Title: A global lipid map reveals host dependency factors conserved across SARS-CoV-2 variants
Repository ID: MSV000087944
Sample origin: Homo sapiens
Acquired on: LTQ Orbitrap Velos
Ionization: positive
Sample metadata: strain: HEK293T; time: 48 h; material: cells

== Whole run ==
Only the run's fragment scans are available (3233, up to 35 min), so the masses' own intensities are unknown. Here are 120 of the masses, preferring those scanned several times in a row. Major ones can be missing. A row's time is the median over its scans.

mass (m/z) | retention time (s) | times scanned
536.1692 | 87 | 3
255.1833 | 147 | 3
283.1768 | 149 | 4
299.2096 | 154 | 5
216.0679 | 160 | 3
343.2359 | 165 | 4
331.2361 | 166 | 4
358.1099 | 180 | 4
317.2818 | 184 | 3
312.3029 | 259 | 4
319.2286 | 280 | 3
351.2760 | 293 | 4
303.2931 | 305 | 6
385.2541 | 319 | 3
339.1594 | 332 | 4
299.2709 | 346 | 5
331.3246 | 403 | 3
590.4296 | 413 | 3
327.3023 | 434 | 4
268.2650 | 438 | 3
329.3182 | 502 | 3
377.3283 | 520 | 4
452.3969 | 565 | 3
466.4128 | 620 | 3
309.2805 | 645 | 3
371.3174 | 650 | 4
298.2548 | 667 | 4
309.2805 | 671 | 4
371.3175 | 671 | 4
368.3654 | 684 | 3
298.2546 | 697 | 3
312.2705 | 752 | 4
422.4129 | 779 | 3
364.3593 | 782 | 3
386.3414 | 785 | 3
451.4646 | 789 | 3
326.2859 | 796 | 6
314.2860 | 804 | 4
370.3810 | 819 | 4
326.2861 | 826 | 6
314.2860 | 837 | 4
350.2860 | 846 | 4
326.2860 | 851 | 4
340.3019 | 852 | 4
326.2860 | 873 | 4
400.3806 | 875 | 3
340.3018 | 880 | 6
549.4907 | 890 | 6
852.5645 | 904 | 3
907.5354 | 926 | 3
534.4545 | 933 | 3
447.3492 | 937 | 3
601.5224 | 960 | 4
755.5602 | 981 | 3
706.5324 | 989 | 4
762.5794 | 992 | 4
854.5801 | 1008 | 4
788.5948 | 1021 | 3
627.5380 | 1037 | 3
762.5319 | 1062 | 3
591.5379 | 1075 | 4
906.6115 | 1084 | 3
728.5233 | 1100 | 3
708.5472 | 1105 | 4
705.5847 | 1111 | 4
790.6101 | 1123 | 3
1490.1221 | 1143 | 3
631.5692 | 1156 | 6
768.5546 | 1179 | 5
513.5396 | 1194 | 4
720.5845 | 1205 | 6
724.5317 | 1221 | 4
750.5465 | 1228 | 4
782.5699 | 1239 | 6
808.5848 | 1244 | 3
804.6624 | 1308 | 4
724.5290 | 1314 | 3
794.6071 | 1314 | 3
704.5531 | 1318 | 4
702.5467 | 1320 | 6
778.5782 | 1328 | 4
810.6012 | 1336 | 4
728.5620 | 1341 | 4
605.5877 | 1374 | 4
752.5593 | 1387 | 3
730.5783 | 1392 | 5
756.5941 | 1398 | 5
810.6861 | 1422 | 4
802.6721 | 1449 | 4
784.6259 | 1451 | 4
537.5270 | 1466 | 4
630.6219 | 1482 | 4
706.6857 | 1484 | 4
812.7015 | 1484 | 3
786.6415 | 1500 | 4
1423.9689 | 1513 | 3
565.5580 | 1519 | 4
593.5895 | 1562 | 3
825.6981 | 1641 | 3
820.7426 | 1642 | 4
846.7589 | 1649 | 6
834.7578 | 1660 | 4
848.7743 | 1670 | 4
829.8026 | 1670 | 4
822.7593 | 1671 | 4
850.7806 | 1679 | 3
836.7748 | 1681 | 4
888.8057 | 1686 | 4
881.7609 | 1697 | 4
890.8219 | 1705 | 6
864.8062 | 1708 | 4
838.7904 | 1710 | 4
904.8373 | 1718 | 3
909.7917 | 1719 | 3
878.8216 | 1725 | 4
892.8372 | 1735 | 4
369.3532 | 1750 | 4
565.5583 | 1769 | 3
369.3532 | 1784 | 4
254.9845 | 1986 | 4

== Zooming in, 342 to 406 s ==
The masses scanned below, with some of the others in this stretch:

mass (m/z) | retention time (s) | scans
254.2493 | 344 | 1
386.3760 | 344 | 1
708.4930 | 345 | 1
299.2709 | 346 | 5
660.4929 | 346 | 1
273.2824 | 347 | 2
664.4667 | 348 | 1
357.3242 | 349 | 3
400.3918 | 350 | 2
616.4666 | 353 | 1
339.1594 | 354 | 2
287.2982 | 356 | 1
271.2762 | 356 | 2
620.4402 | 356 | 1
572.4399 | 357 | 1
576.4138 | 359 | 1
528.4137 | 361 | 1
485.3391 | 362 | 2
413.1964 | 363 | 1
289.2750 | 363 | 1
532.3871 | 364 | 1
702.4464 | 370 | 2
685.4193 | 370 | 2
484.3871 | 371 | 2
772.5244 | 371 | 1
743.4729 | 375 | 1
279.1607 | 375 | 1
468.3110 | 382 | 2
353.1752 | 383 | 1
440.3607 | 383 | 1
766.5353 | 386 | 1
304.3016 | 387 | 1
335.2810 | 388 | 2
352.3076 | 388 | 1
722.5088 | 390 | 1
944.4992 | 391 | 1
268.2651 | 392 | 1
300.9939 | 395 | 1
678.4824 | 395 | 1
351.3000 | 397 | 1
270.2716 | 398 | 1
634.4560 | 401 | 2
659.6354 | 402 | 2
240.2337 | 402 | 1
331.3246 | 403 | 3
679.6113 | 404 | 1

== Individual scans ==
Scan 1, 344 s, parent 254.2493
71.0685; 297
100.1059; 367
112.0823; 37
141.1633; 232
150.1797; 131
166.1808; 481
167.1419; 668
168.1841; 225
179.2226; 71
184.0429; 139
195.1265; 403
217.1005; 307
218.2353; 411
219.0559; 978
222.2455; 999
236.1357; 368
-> Best ion formula, uncertain: C16H32NO+. This scan alone may not settle the call. Some main peaks are unassigned, so the spectrum may be mixed.

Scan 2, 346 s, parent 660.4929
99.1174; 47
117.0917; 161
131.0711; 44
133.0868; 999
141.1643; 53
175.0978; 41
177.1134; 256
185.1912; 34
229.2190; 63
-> Tentatively CCCCCCCCCCOCCOCCOCCOCCOCCOCCOCCOCCOCCOCCOCCO or a related isomer (C32H66O12, [M+NH4]+). Confidence 0.66.
Annotated peaks: 99.1174 C7H15+; 117.0917 C6H13O2+; 131.0711 C6H11O3+; 133.0868 C6H13O3+; 141.1643 C10H21+; 175.0978 C8H15O4+; 177.1134 C8H17O4+

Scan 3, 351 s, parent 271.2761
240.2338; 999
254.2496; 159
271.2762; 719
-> Tentatively N-[3-(methylamino)propyl]dodecanamide, CCCCCCCCCCCC(=O)NCCCNC or a related isomer (C16H34N2O, [M+H]+). Confidence 0.67.
Annotated peaks: 240.2338 C15H30NO+; 254.2496 C16H32NO+; 271.2762 C16H35N2O+ (precursor)

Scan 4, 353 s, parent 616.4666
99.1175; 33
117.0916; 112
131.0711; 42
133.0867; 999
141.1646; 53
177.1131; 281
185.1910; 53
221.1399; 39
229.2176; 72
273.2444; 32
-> Tentatively CCCCCCCCCCOCCOCCOCCOCCOCCOCCOCCOCCOCCOCCO or a related isomer (C30H62O11, [M+NH4]+). Confidence 0.59.
Annotated peaks: 117.0916 C6H13O2+; 131.0711 C6H11O3+; 133.0867 C6H13O3+; 141.1646 C10H21+; 177.1131 C8H17O4+; 185.1910 C12H25O+; 229.2176 C14H29O2+

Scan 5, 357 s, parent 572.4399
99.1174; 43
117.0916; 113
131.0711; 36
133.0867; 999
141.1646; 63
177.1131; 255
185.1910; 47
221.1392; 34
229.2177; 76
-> Tentatively CCCCCCCCCCOCCOCCOCCOCCOCCOCCOCCOCCOCCO or a related isomer (C28H58O10, [M+NH4]+). Confidence 0.50.
Annotated peaks: 99.1174 C7H15+; 117.0916 C6H13O2+; 133.0867 C6H13O3+; 141.1646 C10H21+; 177.1131 C8H17O4+; 185.1910 C12H25O+; 229.2177 C14H29O2+

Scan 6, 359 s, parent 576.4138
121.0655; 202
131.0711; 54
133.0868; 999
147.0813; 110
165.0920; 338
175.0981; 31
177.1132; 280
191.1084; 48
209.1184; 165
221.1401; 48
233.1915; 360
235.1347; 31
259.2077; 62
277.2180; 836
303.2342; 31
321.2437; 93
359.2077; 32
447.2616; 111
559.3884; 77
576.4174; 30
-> [M+NH4]+ of C30H54O9; best candidate, uncertain: Anapoe-X-114, CC(C)(C)CC(C)(C)c1ccc(OCCOCCOCCOCCOCCOCCOCCOCCO)cc1. Confidence 0.61.
Annotated peaks: 121.0655 C8H9O+; 131.0711 C6H11O3+; 133.0868 C6H13O3+; 147.0813 C10H11O+; 165.0920 C10H13O2+; 177.1132 C8H17O4+; 191.1084 C12H15O2+; 209.1184 C12H17O3+; 221.1401 C10H21O5+; 233.1915 C16H25O+; 259.2077 C18H27O+; 277.2180 C18H29O2+; 447.2616 C22H39O9+; 559.3884 C30H55O9+; 576.4174 C30H58NO9+ (precursor)
Chance of each structure for C30H54O9 [M+NH4]+: Anapoe-X-114, CC(C)(C)CC(C)(C)c1ccc(OCCOCCOCCOCCOCCOCCOCCOCCO)cc1: 0.61; not listed: 0.39

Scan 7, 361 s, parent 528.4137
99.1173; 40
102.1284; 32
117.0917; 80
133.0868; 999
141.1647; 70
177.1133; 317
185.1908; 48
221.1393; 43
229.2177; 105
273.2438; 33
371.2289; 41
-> Tentatively CCCCCCCCCCOCCOCCOCCOCCOCCOCCOCCOCCO or a related isomer (C26H54O9, [M+NH4]+). Confidence 0.53.
Annotated peaks: 117.0917 C6H13O2+; 133.0868 C6H13O3+; 141.1647 C10H21+; 177.1133 C8H17O4+; 185.1908 C12H25O+; 221.1393 C10H21O5+; 229.2177 C14H29O2+; 371.2289 C16H35O9+

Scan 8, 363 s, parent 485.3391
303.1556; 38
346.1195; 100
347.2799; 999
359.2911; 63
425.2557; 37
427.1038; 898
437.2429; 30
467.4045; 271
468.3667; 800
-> Best ion formula, uncertain: C29H45N2O4+. This scan alone may not settle the call. Some main peaks are unassigned, so the spectrum may be mixed.

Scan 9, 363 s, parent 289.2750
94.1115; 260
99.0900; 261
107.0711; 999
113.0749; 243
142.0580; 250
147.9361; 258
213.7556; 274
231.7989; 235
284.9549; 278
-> Best ion formula, uncertain: C17H37O3+.

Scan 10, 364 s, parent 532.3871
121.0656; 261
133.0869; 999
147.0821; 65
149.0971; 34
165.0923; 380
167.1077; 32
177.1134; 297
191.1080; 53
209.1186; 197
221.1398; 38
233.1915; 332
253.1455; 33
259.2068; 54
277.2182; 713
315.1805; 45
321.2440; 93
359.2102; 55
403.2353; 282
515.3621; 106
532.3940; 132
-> [M+NH4]+ of C28H50O8, probably CC(C)(C)CC(C)(C)c1ccc(OCCOCCOCCOCCOCCOCCOCCO)cc1. Confidence 0.74.
Annotated peaks: 121.0656 C8H9O+; 147.0821 C10H11O+; 165.0923 C10H13O2+; 191.1080 C12H15O2+; 209.1186 C12H17O3+; 233.1915 C16H25O+ from *CCOc1ccc(C(C)(C)CC(C)(C)C)cc1; 259.2068 C18H27O+; 277.2182 C18H29O2+ from *CCOCCOc1ccc(C(C)(C)CC(C)(C)C)cc1; 403.2353 C20H35O8+ from *c1ccc(OCCOCCOCCOCCOCCOCCOCCO)cc1; 515.3621 C28H51O8+
Chance of each structure for C28H50O8 [M+NH4]+: CC(C)(C)CC(C)(C)c1ccc(OCCOCCOCCOCCOCCOCCOCCO)cc1: 0.74; not listed: 0.26

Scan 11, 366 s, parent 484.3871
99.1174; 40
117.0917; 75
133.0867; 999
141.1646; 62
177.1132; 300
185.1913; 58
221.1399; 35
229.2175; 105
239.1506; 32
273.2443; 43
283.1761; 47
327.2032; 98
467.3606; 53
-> Tentatively CCCCCCCCCCOCCOCCOCCOCCOCCOCCOCCO or a related isomer (C24H50O8, [M+NH4]+). Confidence 0.56.
Annotated peaks: 99.1174 C7H15+; 117.0917 C6H13O2+; 133.0867 C6H13O3+; 141.1646 C10H21+; 177.1132 C8H17O4+; 185.1913 C12H25O+; 229.2175 C14H29O2+; 283.1761 C12H27O7+; 327.2032 C14H31O8+; 467.3606 C24H51O8+

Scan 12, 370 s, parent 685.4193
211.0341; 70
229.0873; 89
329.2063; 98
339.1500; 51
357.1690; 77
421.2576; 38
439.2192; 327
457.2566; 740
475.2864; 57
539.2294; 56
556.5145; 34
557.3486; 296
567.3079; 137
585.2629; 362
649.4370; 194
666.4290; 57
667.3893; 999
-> Best ion formula, uncertain: C36H61O12+. This scan alone may not settle the call. Some main peaks are unassigned, so the spectrum may be mixed.

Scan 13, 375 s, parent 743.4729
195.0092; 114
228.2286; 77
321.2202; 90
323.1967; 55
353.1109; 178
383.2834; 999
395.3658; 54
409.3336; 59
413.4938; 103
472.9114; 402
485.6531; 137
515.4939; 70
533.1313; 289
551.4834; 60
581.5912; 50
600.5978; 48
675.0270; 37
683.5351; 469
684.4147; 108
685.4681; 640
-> Best ion formula, uncertain: C38H67N2O12+. This ion alone may not settle the call. Confidence 0.75.
Annotated peaks: 321.2202 C18H29N2O3+; 353.1109 C13H21O11+; 383.2834 C25H37NO2+•; 395.3658 C24H47N2O2+; 409.3336 C25H45O4+; 551.4834 C33H63N2O4+; 685.4681 C36H65N2O10+

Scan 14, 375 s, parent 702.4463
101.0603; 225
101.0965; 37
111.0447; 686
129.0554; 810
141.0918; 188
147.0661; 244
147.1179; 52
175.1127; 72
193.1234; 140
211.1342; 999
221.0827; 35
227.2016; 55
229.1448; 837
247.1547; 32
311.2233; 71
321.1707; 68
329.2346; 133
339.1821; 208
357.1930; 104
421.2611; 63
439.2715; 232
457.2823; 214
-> C36H64NO12+; most likely C36H60O12 as [M+NH4]+. No structure assigned. Confidence 0.77.
Annotated peaks: 101.0603 C5H9O2+; 111.0447 C6H7O2+; 129.0554 C6H9O3+; 141.0918 C8H13O2+; 147.0661 C6H11O4+; 147.1179 C11H15+; 175.1127 C12H15O+; 193.1234 C12H17O2+; 211.1342 C12H19O3+; 227.2016 C14H27O2+; 229.1448 C12H21O4+; 311.2233 C18H31O4+; 321.1707 C18H25O5+; 329.2346 C18H33O5+; 339.1821 C18H27O6+; 357.1930 C18H29O7+; 421.2611 C24H37O6+; 439.2715 C24H39O7+; 457.2823 C24H41O8+

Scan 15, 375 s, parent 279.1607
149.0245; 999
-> C16H23O4+; most likely C16H22O4 as [M+H]+. No structure assigned. Confidence 0.78.
Annotated peaks: 149.0245 C8H5O3+
Chance of each structure for C16H22O4 [M+H]+: Dibutyl phthalate, CCCCOC(=O)c1ccccc1C(=O)OCCCC: 0.31; Diisobutyl phthalate, CC(C)COC(=O)c1ccccc1C(=O)OCC(C)C: 0.07; Octyl hydrogen phthalate, CCCCCCCCOC(=O)c1ccccc1C(=O)O: 0.06; not listed: 0.56

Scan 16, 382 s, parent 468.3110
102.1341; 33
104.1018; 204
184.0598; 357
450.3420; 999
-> Best ion formula, uncertain: C22H47NO7P+. This scan alone may not settle the call. Some main peaks are unassigned, so the spectrum may be mixed.

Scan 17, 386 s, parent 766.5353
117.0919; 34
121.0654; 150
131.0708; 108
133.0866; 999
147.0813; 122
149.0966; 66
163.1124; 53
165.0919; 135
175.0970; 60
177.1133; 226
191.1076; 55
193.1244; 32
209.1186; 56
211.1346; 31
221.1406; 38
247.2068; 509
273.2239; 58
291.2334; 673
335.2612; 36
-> Tentatively CCCCCCCCCc1ccc(OCCOCCOCCOCCOCCOCCOCCOCCOCCOCCOCCOCCO)cc1 or a related isomer (C39H72O13, [M+NH4]+). Confidence 0.53.
Annotated peaks: 121.0654 C8H9O+; 131.0708 C6H11O3+; 133.0866 C6H13O3+; 147.0813 C10H11O+; 149.0966 C10H13O+; 163.1124 C11H15O+; 165.0919 C10H13O2+; 175.0970 C8H15O4+; 177.1133 C8H17O4+; 191.1076 C12H15O2+; 209.1186 C12H17O3+; 247.2068 C17H27O+; 273.2239 C19H29O+; 291.2334 C19H31O2+
Chance of each structure for C39H72O13 [M+NH4]+: CCCCCCCCCc1ccc(OCCOCCOCCOCCOCCOCCOCCOCCOCCOCCOCCOCCO)cc1: 0.36; CCC(C)CCC(CC)c1ccc(OCCOCCOCCOCCOCCOCCOCCOCCOCCOCCOCCOCCO)cc1: 0.04; CCCCCCC(C)(C)c1ccc(OCCOCCOCCOCCOCCOCCOCCOCCOCCOCCOCCOCCO)cc1: 0.03; not listed: 0.57

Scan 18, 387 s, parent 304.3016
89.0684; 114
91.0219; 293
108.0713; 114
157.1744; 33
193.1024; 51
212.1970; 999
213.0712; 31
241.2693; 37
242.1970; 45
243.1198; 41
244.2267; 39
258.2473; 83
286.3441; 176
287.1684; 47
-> Best ion formula, uncertain: C21H38N+. This scan alone may not settle the call. Some main peaks are unassigned, so the spectrum may be mixed.

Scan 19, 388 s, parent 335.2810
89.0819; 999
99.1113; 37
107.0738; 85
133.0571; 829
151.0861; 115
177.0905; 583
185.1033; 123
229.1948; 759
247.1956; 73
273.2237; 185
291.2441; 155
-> Composition C18H39O5+; not identified further. This scan alone may not settle the call. Some main peaks are unassigned, so the spectrum may be mixed.

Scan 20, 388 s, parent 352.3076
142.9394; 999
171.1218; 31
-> Best ion formula, uncertain: C18H42NO5+. This ion alone may not settle the call. Some main peaks are unassigned, so the spectrum may be mixed.

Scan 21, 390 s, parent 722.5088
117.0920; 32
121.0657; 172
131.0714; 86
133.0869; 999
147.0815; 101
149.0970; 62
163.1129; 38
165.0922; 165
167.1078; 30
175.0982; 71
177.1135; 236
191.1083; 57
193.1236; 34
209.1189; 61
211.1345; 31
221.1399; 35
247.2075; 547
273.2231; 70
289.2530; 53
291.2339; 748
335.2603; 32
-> Tentatively CCCCCCCCCc1ccc(OCCOCCOCCOCCOCCOCCOCCOCCOCCOCCOCCO)cc1 or a related isomer (C37H68O12, [M+NH4]+). Confidence 0.53.
Annotated peaks: 121.0657 C8H9O+; 131.0714 C6H11O3+; 133.0869 C6H13O3+; 147.0815 C10H11O+; 149.0970 C10H13O+; 165.0922 C10H13O2+; 175.0982 C8H15O4+; 177.1135 C8H17O4+; 191.1083 C12H15O2+; 209.1189 C12H17O3+; 247.2075 C17H27O+; 273.2231 C19H29O+; 291.2339 C19H31O2+
Chance of each structure for C37H68O12 [M+NH4]+: CCCCCCCCCc1ccc(OCCOCCOCCOCCOCCOCCOCCOCCOCCOCCOCCO)cc1: 0.39; CCCCCCC(C)(C)c1ccc(OCCOCCOCCOCCOCCOCCOCCOCCOCCOCCOCCO)cc1: 0.05; CCC(C)CCC(CC)c1ccc(OCCOCCOCCOCCOCCOCCOCCOCCOCCOCCOCCO)cc1: 0.05; CCCCCC(C)(CC)c1ccc(OCCOCCOCCOCCOCCOCCOCCOCCOCCOCCOCCO)cc1: 0.04; not listed: 0.47

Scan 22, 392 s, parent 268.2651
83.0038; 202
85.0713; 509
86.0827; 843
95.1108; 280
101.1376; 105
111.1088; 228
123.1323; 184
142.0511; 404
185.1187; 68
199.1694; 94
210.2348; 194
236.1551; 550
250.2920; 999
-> Best ion formula, uncertain: C17H34NO+. This scan alone may not settle the call. Some main peaks are unassigned, so the spectrum may be mixed.

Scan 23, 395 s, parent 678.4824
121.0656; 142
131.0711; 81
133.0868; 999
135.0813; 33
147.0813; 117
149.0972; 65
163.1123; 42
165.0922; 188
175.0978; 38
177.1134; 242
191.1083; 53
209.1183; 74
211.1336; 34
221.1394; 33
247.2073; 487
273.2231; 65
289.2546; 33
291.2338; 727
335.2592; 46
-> Tentatively CCCCCCCCCc1ccc(OCCOCCOCCOCCOCCOCCOCCOCCOCCOCCO)cc1 or a related isomer (C35H64O11, [M+NH4]+). Confidence 0.53.
Annotated peaks: 121.0656 C8H9O+; 131.0711 C6H11O3+; 133.0868 C6H13O3+; 147.0813 C10H11O+; 149.0972 C10H13O+; 163.1123 C11H15O+; 165.0922 C10H13O2+; 177.1134 C8H17O4+; 191.1083 C12H15O2+; 209.1183 C12H17O3+; 247.2073 C17H27O+; 273.2231 C19H29O+; 291.2338 C19H31O2+; 335.2592 C21H35O3+
Chance of each structure for C35H64O11 [M+NH4]+: CCCCCCCCCc1ccc(OCCOCCOCCOCCOCCOCCOCCOCCOCCOCCO)cc1: 0.34; CC(C)CC(C)CC(C)c1ccc(OCCOCCOCCOCCOCCOCCOCCOCCOCCOCCO)cc1: 0.06; CCC(C)CCC(CC)c1ccc(OCCOCCOCCOCCOCCOCCOCCOCCOCCOCCO)cc1: 0.06; CCCCCCC(C)(C)c1ccc(OCCOCCOCCOCCOCCOCCOCCOCCOCCOCCO)cc1: 0.04; CC(C)CCCCCCc1ccc(OCCOCCOCCOCCOCCOCCOCCOCCOCCOCCO)cc1: 0.03; not listed: 0.47

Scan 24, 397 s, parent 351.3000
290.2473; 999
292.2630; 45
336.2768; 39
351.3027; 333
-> Best ion formula, uncertain: C19H40N2NaO2+. Confidence 0.68. Class: Fatty Acyls.
Annotated peaks: 290.2473 C17H33NNaO+; 292.2630 C17H35NNaO+; 351.3027 C19H40N2NaO2+ (precursor)

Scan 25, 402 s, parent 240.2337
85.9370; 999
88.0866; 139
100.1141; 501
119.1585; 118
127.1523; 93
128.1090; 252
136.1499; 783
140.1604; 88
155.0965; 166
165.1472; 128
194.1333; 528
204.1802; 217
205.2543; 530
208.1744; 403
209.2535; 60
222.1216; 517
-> Best ion formula, uncertain: C15H30NO+. This scan alone may not settle the call. Some main peaks are unassigned, so the spectrum may be mixed.

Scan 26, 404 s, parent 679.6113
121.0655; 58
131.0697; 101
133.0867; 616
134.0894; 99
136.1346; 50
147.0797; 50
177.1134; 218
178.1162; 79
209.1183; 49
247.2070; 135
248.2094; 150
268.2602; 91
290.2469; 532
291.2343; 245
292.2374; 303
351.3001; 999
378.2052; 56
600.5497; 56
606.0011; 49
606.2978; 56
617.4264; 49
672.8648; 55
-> Fragments with one fitting formula: 133.0867 C6H13O3+, 121.0655 C8H9O+. Possible markers: 133.0867 (polyethylene glycol unit). No confident formula. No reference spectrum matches.

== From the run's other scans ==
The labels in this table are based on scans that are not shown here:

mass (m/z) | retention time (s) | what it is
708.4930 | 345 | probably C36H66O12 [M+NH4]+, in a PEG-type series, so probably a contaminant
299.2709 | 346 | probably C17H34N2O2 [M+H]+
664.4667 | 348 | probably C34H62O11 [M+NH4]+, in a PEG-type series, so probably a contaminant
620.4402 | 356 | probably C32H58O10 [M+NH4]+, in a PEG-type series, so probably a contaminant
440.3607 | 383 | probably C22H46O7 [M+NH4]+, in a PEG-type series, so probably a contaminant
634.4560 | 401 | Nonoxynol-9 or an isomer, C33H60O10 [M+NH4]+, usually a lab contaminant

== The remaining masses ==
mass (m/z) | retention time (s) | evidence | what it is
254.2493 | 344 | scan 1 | tentatively C16H32NO+ (the spectrum may be mixed)
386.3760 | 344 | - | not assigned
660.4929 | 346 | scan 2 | tentatively CCCCCCCCCCOCCOCCOCCOCCOCCOCCOCCOCCOCCOCCOCCO or an isomer, C32H66O12 [M+NH4]+, usually a lab contaminant
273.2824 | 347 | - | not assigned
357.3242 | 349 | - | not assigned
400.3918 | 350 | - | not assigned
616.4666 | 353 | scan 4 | tentatively CCCCCCCCCCOCCOCCOCCOCCOCCOCCOCCOCCOCCOCCO or an isomer, C30H62O11 [M+NH4]+, usually a lab contaminant
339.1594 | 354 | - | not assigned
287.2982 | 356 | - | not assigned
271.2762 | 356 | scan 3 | tentatively N-[3-(methylamino)propyl]dodecanamide or an isomer, C16H34N2O [M+H]+, usually a lab contaminant
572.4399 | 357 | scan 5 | tentatively CCCCCCCCCCOCCOCCOCCOCCOCCOCCOCCOCCOCCO or an isomer, C28H58O10 [M+NH4]+, usually a lab contaminant
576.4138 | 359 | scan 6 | tentatively Anapoe-X-114, C30H54O9 [M+NH4]+, usually a lab contaminant
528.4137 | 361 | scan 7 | tentatively CCCCCCCCCCOCCOCCOCCOCCOCCOCCOCCOCCO or an isomer, C26H54O9 [M+NH4]+, usually a lab contaminant
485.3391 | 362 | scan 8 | tentatively C29H45N2O4+ (the spectrum may be mixed)
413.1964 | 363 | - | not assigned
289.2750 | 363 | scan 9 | tentatively C17H37O3+
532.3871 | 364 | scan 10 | likely CC(C)(C)CC(C)(C)c1ccc(OCCOCCOCCOCCOCCOCCOCCO)cc1, C28H50O8 [M+NH4]+, usually a lab contaminant
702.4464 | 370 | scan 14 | probably C36H60O12 [M+NH4]+
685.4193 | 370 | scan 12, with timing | probably [M+H]+ of the molecule that gives 702.4464 (C36H60O12)
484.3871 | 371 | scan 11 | tentatively CCCCCCCCCCOCCOCCOCCOCCOCCOCCOCCO or an isomer, C24H50O8 [M+NH4]+, usually a lab contaminant
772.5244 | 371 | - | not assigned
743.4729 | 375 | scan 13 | tentatively C38H67N2O12+
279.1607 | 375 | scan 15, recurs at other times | probably C16H22O4 [M+H]+ (perhaps background, or a peak's tail)
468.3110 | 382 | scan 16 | tentatively C22H47NO7P+ (the spectrum may be mixed)
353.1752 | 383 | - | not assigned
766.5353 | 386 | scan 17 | tentatively CCCCCCCCCc1ccc(OCCOCCOCCOCCOCCOCCOCCOCCOCCOCCOCCOCCO)cc1 or an isomer, C39H72O13 [M+NH4]+, usually a lab contaminant
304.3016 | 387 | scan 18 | tentatively C21H38N+ (the spectrum may be mixed)
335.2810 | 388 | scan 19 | probably C18H39O5+ (the spectrum may be mixed)
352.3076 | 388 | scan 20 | tentatively C18H42NO5+ (the spectrum may be mixed)
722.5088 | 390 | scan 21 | tentatively CCCCCCCCCc1ccc(OCCOCCOCCOCCOCCOCCOCCOCCOCCOCCOCCO)cc1 or an isomer, C37H68O12 [M+NH4]+, usually a lab contaminant
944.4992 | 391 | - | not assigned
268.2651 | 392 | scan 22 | tentatively C17H34NO+ (the spectrum may be mixed)
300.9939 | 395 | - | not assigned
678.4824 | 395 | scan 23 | tentatively CCCCCCCCCc1ccc(OCCOCCOCCOCCOCCOCCOCCOCCOCCOCCO)cc1 or an isomer, C35H64O11 [M+NH4]+, usually a lab contaminant
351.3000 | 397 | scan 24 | tentatively C19H40N2NaO2+
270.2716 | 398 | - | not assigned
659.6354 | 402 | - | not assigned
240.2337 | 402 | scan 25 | tentatively C15H30NO+ (the spectrum may be mixed)
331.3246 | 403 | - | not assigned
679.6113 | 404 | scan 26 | not assigned

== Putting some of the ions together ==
- At 370 s, 2 masses probably come from one molecule, C36H60O12: 702.4464 [M+NH4]+ and 685.4193 [M+H]+.